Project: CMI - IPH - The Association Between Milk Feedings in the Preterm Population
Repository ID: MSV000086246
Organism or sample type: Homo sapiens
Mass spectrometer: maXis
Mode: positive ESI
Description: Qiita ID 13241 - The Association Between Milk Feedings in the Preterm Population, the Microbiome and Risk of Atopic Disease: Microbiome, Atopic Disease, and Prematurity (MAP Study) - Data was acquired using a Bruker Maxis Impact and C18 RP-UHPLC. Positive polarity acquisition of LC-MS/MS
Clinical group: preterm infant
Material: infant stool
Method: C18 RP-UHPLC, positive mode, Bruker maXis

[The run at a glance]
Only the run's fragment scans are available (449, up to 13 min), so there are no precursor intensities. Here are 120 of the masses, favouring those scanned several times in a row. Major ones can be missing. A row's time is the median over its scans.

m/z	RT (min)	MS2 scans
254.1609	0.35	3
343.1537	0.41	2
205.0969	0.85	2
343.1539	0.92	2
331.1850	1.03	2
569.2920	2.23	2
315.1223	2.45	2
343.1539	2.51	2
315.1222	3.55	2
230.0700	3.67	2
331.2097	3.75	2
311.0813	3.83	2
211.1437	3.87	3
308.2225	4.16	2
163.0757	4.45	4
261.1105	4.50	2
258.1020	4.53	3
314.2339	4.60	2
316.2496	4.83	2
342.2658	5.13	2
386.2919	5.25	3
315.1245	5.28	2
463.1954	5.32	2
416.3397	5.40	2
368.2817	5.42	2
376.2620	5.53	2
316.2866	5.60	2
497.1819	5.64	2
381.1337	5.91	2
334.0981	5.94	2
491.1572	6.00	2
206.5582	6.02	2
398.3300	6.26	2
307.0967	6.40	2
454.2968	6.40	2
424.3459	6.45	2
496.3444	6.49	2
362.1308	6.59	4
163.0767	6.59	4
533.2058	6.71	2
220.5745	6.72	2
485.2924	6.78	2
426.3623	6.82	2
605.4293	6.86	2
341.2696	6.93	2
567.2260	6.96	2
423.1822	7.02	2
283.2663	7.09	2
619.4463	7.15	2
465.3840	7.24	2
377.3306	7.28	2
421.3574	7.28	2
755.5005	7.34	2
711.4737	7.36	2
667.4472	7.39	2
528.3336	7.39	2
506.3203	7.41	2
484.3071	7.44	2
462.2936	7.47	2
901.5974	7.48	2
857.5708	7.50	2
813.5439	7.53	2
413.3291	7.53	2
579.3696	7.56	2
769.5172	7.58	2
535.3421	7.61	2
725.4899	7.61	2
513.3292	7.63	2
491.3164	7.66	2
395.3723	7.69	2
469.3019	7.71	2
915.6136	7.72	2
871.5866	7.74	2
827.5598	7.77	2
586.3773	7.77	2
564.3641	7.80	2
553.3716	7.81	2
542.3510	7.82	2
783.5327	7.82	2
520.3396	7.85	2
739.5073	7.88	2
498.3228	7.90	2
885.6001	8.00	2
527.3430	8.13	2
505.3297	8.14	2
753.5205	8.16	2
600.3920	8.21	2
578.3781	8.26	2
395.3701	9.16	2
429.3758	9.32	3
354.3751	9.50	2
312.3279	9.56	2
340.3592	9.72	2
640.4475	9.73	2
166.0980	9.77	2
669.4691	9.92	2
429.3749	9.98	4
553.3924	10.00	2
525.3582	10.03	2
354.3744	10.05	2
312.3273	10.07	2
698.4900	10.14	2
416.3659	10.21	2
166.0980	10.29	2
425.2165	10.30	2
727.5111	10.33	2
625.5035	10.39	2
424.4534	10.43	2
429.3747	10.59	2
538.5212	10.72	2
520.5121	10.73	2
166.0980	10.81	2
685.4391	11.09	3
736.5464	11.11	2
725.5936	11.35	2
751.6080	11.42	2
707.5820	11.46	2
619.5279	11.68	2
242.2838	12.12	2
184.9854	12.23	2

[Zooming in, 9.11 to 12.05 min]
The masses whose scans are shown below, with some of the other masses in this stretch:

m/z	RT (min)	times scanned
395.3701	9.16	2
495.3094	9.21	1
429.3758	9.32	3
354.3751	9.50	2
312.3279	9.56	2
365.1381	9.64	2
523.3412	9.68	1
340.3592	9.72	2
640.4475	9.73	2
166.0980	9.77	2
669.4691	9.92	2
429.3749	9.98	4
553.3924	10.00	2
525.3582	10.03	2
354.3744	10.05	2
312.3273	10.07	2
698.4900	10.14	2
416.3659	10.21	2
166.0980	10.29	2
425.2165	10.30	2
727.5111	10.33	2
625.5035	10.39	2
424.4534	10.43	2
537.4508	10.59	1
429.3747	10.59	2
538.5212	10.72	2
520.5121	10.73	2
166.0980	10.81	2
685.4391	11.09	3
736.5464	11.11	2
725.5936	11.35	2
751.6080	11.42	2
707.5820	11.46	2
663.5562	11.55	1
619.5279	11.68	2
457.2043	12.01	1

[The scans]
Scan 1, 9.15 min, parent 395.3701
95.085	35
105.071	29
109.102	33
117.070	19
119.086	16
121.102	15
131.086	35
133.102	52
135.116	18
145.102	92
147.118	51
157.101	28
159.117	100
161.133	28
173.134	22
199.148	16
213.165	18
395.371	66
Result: Ion formula probably C29H47+. Estimated probability 0.88. Class: Steroids and steroid derivatives.
Chance of each structure:
0.19 Ikshusterol, CCC(CCC(C)C1CCC2C3C(O)C=C4CC(O)CCC4(C)C3CCC12C)C(C)C as [M+H-2H2O]+
0.04 Stigmast-4-ene-3,6-diol, CCC(CCC(C)C1CCC2C3CC(O)C4=CC(O)CCC4(C)C3CCC12C)C(C)C as [M+H-2H2O]+
0.04 CCC(CCC(C)C1CCC2C3C=CC4=CC=CCC4(C)C3CCC12C)C(C)C as [M+H]+
0.73 other

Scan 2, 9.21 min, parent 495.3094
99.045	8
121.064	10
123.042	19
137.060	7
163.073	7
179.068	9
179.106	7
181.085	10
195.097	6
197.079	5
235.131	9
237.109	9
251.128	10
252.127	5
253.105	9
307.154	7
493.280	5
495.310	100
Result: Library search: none. No formula scored well.

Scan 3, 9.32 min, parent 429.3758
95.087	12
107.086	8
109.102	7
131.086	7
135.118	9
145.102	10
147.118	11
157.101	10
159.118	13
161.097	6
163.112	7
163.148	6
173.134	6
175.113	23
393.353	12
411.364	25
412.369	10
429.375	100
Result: [M+H]+ of C29H48O2; a weak lead is CCC(CCC(C)C1CCC2C3C(=O)C=C4CC(O)CCC4(C)C3CCC12C)C(C)C or something close to it. Estimated probability 0.51. Class: Steroids and steroid derivatives.
Chance of each structure for C29H48O2 [M+H]+:
0.35 CCC(CCC(C)C1CCC2C3C(=O)C=C4CC(O)CCC4(C)C3CCC12C)C(C)C
0.07 CCC(CCC(C)C1CCC2C3C(C=O)=C4CC(O)CCC4(C)C3CCC12C)C(C)C
0.05 Stigmastane-3,6-dione, CCC(CCC(C)C1CCC2C3CC(=O)C4CC(=O)CCC4(C)C3CCC12C)C(C)C
0.53 other

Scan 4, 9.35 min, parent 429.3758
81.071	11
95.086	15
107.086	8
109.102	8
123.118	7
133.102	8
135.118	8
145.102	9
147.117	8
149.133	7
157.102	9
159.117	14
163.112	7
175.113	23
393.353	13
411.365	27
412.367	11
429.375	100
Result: [M+H]+ of C29H48O2; a weak lead is CCC(CCC(C)C1CCC2C3C(=O)C=C4CC(O)CCC4(C)C3CCC12C)C(C)C or something close to it. Estimated probability 0.51.
Chance of each structure for C29H48O2 [M+H]+:
0.24 CCC(CCC(C)C1CCC2C3C(=O)C=C4CC(O)CCC4(C)C3CCC12C)C(C)C
0.10 6alpha-hydroxystigmast-4-en-3-one, CCC(CCC(C)C1CCC2C3CC(O)C4=CC(=O)CCC4(C)C3CCC12C)C(C)C
0.05 CCC(CCC(C)C1CCC2C3C(C=O)=C4CC(O)CCC4(C)C3CCC12C)C(C)C
0.61 other

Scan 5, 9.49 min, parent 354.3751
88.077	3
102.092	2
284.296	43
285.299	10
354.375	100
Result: C23H48NO+; most likely C23H47NO as [M+H]+. No structure assigned. Estimated probability 0.99. Class: Fatty Acyls.

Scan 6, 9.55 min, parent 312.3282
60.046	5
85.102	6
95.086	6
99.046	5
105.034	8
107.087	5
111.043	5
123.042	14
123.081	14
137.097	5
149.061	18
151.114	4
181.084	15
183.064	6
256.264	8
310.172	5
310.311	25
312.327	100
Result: Ion formula probably C20H42NO+.

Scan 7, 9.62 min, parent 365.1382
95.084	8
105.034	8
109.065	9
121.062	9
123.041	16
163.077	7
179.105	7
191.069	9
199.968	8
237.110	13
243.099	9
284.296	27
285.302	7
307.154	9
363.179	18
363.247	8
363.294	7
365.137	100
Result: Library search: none. No formula scored well.

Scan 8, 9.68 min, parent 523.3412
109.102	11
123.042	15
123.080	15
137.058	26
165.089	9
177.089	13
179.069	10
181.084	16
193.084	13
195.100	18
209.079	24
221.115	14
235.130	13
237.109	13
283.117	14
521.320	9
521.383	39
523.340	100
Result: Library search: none. No formula scored well. Low-mass fragments fit 109.102 C8H13+.

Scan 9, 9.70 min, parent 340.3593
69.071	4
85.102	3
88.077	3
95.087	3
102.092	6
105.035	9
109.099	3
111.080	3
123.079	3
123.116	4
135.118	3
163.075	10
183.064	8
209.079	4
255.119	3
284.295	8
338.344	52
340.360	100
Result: Ion formula C22H46NO+; adduct and structure open. A better scan would help confirm this.

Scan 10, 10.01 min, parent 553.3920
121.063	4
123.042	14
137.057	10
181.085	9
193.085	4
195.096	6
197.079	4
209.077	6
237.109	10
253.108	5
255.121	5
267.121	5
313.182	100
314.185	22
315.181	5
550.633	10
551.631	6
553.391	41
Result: C30H58NaO5S+; most likely C30H58O5S as [M+Na]+. No structure assigned. Estimated probability 0.86. Class: Carboxylic acids and derivatives. Another ion of the same compound would help confirm this.

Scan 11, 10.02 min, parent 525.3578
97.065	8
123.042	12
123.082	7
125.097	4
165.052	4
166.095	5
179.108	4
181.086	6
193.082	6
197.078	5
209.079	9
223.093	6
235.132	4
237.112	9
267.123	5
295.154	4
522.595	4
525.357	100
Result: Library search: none. No formula scored well.

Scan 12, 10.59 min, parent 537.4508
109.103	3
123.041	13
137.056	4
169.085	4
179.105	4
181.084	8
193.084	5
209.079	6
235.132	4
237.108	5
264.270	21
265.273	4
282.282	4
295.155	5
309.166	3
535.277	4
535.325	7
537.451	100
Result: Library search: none. No formula scored well. Low-mass fragments fit 109.103 C8H13+.

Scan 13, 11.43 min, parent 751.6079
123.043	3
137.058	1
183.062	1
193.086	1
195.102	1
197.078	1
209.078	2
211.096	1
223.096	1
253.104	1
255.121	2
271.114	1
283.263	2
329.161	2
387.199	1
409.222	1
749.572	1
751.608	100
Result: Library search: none. Ranked ion formulas (unconfirmed): C43H84NaO8+ 0.11.

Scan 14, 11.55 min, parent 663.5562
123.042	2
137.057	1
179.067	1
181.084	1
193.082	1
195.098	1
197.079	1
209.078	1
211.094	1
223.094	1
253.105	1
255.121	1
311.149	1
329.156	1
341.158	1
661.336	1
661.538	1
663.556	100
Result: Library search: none. Ranked ion formulas (unconfirmed): C39H76NaO6+ 0.09.

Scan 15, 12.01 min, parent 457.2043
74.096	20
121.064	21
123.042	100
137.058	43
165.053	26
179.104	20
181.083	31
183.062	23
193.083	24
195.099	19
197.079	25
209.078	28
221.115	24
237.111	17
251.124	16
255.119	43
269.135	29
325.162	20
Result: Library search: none. No formula scored well. Losses from the precursor: C5H8O4 to 325.162. Low-mass fragments fit 74.096 C4H12N+.

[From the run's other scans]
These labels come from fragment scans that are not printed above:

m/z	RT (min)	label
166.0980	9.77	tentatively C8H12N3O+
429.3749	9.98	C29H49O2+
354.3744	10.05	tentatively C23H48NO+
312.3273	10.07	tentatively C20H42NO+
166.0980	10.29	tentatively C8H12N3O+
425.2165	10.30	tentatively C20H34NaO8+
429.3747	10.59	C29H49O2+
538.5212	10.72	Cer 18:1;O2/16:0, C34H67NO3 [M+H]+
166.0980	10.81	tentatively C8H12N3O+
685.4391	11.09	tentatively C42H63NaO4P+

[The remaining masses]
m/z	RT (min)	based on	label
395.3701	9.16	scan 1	tentatively C29H47+
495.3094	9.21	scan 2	no label
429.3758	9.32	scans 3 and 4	tentatively CCC(CCC(C)C1CCC2C3C(=O)C=C4CC(O)CCC4(C)C3CCC12C)C(C)C or an isomer, C29H48O2 [M+H]+
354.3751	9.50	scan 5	probably C23H47NO [M+H]+
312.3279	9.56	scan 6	tentatively C20H42NO+
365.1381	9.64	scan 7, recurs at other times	no label (perhaps background, or a peak's tail)
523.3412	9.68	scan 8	no label
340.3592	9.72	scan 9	probably C22H46NO+
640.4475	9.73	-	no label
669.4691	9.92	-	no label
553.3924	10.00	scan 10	probably C30H58O5S [M+Na]+
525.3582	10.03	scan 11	no label
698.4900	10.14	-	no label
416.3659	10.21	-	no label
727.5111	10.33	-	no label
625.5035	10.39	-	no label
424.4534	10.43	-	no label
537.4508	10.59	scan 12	no label
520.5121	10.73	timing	probably [M+H-H2O]+ of the molecule that gives 538.5212 (Cer 18:1;O2/16:0)
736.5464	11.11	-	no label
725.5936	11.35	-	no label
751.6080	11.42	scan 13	no label
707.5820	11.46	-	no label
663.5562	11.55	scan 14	no label
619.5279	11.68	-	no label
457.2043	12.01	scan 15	no label

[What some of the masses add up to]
- At 10.72 min, 2 masses probably come from one molecule, Cer 18:1;O2/16:0 (C34H67NO3): 538.5212 [M+H]+ and 520.5121 [M+H-H2O]+.